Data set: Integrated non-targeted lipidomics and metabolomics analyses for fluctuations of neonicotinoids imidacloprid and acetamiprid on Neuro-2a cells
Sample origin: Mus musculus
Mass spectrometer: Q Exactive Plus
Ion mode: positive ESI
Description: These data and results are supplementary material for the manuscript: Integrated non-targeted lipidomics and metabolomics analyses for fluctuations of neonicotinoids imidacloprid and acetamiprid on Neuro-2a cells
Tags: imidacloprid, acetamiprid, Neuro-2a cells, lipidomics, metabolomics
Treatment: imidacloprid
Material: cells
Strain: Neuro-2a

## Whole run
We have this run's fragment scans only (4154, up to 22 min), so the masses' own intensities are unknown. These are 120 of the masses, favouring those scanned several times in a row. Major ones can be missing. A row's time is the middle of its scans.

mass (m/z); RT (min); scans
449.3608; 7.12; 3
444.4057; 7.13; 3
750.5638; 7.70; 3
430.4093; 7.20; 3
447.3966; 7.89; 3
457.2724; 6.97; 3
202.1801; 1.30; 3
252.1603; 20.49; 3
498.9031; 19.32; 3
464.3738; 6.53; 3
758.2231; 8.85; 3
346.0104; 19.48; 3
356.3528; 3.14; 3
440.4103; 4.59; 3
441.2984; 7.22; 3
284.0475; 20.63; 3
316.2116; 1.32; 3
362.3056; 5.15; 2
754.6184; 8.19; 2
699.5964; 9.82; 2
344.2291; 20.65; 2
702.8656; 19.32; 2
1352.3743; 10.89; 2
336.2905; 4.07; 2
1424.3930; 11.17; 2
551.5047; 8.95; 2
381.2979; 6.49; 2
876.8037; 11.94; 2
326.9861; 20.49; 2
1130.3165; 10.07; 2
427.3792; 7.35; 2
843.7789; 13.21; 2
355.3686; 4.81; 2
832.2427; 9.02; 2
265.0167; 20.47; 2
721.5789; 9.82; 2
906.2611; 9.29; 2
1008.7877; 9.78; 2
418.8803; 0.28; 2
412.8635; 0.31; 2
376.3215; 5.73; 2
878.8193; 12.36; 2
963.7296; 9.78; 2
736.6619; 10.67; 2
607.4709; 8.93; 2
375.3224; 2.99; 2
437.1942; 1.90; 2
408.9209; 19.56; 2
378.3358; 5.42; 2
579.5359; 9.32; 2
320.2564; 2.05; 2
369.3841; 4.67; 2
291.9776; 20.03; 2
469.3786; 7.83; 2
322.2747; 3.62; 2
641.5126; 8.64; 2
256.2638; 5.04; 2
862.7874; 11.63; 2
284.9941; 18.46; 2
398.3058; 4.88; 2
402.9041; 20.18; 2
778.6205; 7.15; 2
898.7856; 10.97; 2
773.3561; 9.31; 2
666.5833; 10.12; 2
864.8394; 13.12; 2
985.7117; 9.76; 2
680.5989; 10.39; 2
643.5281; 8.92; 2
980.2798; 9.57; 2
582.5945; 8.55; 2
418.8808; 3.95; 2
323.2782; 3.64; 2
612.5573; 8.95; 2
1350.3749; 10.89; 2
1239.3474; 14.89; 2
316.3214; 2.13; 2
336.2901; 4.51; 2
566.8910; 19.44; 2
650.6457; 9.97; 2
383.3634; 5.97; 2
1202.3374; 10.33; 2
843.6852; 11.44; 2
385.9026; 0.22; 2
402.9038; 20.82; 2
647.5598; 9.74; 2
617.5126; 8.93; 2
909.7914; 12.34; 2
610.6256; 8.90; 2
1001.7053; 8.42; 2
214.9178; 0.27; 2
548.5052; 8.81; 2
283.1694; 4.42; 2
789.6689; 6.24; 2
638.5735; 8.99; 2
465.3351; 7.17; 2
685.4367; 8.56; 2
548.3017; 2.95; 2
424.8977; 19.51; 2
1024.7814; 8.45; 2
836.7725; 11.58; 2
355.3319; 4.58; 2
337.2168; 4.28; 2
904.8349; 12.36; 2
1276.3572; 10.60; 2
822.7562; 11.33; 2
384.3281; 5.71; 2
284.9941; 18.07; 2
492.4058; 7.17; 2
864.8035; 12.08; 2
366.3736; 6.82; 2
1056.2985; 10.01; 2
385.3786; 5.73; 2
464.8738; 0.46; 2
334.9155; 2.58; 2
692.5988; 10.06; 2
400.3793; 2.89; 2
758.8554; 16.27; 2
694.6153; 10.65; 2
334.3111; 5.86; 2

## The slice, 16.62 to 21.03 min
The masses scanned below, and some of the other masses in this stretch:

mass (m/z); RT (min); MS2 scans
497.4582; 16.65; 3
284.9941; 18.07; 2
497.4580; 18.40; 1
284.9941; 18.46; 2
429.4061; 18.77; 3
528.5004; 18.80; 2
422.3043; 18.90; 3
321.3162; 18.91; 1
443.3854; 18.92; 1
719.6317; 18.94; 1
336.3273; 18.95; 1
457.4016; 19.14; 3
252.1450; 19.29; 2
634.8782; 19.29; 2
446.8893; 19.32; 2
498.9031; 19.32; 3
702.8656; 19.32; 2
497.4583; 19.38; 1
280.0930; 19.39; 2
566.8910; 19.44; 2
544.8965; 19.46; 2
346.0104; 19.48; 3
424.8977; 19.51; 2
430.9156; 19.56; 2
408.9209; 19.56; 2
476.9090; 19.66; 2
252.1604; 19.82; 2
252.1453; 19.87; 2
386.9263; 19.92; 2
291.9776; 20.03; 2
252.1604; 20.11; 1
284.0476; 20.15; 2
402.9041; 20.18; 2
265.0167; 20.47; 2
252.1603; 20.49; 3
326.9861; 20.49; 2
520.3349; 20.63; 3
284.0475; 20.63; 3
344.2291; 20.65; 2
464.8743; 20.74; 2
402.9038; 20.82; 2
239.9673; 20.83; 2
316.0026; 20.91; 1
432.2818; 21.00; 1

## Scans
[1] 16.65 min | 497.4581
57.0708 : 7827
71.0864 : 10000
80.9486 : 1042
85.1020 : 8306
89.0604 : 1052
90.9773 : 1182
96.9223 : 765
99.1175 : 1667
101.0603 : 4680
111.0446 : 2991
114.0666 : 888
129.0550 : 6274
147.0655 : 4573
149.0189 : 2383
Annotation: Ranked ion formulas (unconfirmed): C31H61O4+ 0.88. If right, neutral C31H60O4, [M+H]+. Assuming C31H61O4+: assigned product ions: 147.0655 C6H11O4+, 129.0550 C6H9O3+, 111.0446 C6H7O2+, 101.0603 C5H9O2+, 99.1175 C7H15+, 85.1020 C6H13+, 71.0864 C5H11+, 57.0708 C4H9+. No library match.

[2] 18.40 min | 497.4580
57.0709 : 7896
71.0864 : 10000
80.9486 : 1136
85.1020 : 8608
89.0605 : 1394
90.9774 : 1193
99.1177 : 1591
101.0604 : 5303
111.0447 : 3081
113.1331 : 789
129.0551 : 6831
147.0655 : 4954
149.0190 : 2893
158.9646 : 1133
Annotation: Ranked ion formulas (unconfirmed): C31H61O4+ 0.87. If right, neutral C31H60O4, [M+H]+. Assuming C31H61O4+: peaks explained: 147.0655 C6H11O4+, 129.0551 C6H9O3+, 113.1331 C8H17+, 111.0447 C6H7O2+, 101.0604 C5H9O2+, 99.1177 C7H15+, 85.1020 C6H13+, 71.0864 C5H11+, 57.0709 C4H9+. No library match.

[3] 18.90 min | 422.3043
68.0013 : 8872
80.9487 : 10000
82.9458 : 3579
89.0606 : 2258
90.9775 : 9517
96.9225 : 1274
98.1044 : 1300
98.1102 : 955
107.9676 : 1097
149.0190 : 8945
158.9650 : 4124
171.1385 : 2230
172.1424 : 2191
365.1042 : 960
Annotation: Tentative composition C23H45KNO3+. Another ion of the same compound would help confirm this. Much of the strong signal is not assigned to this ion.

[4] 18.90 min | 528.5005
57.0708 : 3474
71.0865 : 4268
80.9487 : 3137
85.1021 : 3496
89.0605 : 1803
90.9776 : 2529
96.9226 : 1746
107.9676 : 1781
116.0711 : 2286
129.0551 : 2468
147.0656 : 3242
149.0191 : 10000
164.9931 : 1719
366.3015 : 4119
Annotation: Tentative composition C32H66NO4+. Another ion of the same compound would help confirm this.

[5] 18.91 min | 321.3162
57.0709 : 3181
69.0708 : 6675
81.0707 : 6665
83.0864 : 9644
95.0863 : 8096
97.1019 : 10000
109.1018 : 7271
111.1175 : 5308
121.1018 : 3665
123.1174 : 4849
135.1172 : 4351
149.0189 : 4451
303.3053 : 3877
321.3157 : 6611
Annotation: The ion is C22H41O+. A better scan would help confirm this. Estimated probability 0.97.
Annotated peaks:
  57.0709 C4H9+
  69.0708 C5H9+
  81.0707 C6H9+
  83.0864 C6H11+
  95.0863 C7H11+
  97.1019 C7H13+
  109.1018 C8H13+
  111.1175 C8H15+
  121.1018 C9H13+
  135.1172 C10H15+
  303.3053 C22H39+ (loss of H2O)
  321.3157 C22H41O+ precursor

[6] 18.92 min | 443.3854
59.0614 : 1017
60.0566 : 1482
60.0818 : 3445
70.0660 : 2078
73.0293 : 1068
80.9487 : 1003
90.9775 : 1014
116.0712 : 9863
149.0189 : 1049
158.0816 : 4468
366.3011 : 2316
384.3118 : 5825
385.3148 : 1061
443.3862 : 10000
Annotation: Neutral losses: C3H9N to 384.3118. Ranked ion formulas (unconfirmed): C25H51N2O4+ 0.61. If right, neutral C25H50N2O4, [M+H]+. Assuming C25H51N2O4+: peaks explained: 384.3118 C22H42NO4+, 366.3011 C22H40NO3+, 158.0816 C7H12NO3+, 116.0712 C5H10NO2+, 73.0293 C3H5O2+, 70.0660 C4H8N+, 60.0818 C3H10N+, 59.0614 C2H7N2+. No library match.

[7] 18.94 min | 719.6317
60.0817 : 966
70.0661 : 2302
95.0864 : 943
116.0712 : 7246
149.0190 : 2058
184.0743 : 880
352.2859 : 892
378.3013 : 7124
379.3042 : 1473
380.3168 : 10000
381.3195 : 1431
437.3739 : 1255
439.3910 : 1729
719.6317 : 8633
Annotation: Low-mass fragments fit 116.0712 C5H10NO2+, 95.0864 C7H11+, 70.0661 C4H8N+, 60.0817 C3H10N+. Ranked ion formulas (unconfirmed): C44H83N2O5+ 0.21. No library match.

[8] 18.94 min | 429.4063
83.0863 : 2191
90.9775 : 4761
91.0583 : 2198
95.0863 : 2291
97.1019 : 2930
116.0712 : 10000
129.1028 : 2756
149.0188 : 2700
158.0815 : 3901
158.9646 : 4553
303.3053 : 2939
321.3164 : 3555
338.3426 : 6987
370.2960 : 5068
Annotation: Neutral losses: C3H9NO2 to 338.3426. Low-mass fragments fit 116.0712 C5H10NO2+, 97.1019 C7H13+, 95.0863 C7H11+, 83.0863 C6H11+. Formula: undetermined. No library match.

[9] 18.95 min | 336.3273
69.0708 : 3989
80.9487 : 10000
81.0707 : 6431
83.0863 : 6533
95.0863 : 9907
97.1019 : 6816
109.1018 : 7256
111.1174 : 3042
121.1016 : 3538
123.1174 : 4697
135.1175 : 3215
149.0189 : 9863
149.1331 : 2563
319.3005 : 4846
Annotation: Tentative composition C22H42NO+. Estimated probability 0.53.
Annotated peaks:
  69.0708 C5H9+
  81.0707 C6H9+
  83.0863 C6H11+
  95.0863 C7H11+
  97.1019 C7H13+
  109.1018 C8H13+
  111.1174 C8H15+
  121.1016 C9H13+
  135.1175 C10H15+
  149.1331 C11H17+
  319.3005 C22H39O+ (loss of NH3)

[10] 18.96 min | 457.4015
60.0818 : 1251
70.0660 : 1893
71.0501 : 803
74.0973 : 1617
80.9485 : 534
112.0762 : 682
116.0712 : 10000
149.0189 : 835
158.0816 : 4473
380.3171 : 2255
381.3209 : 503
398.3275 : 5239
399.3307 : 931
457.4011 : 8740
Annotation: Low-mass fragments fit 116.0712 C5H10NO2+, 112.0762 C6H10NO+, 74.0973 C4H12N+, 71.0501 C4H7O+, 70.0660 C4H8N+, 60.0818 C3H10N+. Ranked ion formulas (unconfirmed): C26H53N2O4+ 0.32. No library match.

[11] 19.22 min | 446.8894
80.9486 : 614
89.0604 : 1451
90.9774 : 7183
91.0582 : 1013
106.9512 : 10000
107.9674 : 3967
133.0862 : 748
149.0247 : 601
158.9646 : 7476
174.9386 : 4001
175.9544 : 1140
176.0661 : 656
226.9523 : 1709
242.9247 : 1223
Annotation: Reads as inorganic or metal-containing ion. Estimated probability 0.80.

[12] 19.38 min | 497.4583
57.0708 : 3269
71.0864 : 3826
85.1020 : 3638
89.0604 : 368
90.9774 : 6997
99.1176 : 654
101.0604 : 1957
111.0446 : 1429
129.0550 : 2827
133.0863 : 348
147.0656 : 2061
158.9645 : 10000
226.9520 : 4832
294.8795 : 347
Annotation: Low-mass fragments fit 111.0446 C6H7O2+, 101.0604 C5H9O2+, 99.1176 C7H15+, 85.1020 C6H13+, 71.0864 C5H11+, 57.0708 C4H9+. Formula: undetermined. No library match.

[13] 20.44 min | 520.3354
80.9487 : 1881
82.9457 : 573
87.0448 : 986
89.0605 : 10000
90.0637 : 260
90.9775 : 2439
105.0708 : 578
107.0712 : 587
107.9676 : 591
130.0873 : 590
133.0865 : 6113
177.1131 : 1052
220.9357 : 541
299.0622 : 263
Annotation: The ion is C22H50NO12+. Estimated probability 0.91. Likely class: Organooxygen compounds.
Annotated peaks:
  87.0448 C4H7O2+
  89.0605 C4H9O2+
  105.0708 C8H9+
  107.0712 C4H11O3+
  133.0865 C6H13O3+
  177.1131 C8H17O4+

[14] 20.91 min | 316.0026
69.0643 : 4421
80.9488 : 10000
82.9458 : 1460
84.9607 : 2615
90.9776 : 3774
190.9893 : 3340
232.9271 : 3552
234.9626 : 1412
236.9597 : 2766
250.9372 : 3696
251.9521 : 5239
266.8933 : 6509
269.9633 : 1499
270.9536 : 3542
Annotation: Reads as inorganic or metal-containing ion. Estimated probability 0.65.

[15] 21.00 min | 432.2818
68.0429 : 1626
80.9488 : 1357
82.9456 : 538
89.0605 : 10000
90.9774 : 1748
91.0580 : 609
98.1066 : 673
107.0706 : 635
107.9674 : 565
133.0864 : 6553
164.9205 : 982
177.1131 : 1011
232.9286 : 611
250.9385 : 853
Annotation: Likely Nonaethylene glycol, OCCOCCOCCOCCOCCOCCOCCOCCOCCO or a close isomer (C18H38O10, [M+NH4]+). Estimated probability 0.82. Likely class: Organooxygen compounds.
Chance of each structure for C18H38O10 [M+NH4]+:
  Nonaethylene glycol, OCCOCCOCCOCCOCCOCCOCCOCCOCCO (41%)
  none of these (59%)
Annotated peaks:
  89.0605 C4H9O2+
  107.0706 C4H11O3+
  133.0864 C6H13O3+
  177.1131 C8H17O4+

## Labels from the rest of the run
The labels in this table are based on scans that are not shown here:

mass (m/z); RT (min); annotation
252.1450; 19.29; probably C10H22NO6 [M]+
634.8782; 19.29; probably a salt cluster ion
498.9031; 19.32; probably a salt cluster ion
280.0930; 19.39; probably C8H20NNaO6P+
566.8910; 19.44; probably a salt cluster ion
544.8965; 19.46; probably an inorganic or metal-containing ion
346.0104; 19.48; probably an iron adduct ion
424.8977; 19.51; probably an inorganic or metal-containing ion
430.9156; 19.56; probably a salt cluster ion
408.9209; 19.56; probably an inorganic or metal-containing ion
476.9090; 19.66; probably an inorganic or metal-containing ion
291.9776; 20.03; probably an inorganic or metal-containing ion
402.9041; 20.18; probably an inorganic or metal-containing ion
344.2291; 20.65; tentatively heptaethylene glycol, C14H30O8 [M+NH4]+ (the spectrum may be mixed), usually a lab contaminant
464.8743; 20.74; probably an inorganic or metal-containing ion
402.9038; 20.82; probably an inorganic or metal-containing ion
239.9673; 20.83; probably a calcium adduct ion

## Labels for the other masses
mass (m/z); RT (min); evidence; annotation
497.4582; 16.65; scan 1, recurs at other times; unknown (perhaps background, or a peak's tail)
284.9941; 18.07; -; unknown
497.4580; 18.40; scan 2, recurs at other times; unknown (perhaps background, or a peak's tail)
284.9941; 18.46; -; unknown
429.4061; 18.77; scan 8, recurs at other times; unknown (perhaps background, or a peak's tail)
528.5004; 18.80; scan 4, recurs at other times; tentatively C32H66NO4+ (perhaps background, or a peak's tail)
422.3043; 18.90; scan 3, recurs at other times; tentatively C23H45KNO3+ (the spectrum may be mixed) (perhaps background, or a peak's tail)
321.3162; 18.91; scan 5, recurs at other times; probably C22H41O+ (perhaps background, or a peak's tail)
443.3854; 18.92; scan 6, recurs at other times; unknown (perhaps background, or a peak's tail)
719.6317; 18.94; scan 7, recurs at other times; unknown (perhaps background, or a peak's tail)
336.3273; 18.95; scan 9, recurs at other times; tentatively C22H42NO+ (perhaps background, or a peak's tail)
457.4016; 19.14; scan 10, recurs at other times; unknown (perhaps background, or a peak's tail)
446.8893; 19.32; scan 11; probably an inorganic or metal-containing ion
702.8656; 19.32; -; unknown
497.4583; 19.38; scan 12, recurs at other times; unknown (perhaps background, or a peak's tail)
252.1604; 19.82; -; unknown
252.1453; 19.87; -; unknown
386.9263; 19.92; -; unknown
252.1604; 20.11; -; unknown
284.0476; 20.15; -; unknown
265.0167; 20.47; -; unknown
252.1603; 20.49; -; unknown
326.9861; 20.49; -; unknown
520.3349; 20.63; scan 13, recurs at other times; C22H50NO12+ (perhaps background, or a peak's tail)
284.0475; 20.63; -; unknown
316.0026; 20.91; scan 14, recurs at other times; probably an inorganic or metal-containing ion (perhaps background, or a peak's tail)
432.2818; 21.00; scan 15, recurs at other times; likely Nonaethylene glycol or an isomer, C18H38O10 [M+NH4]+, usually a lab contaminant (perhaps background, or a peak's tail)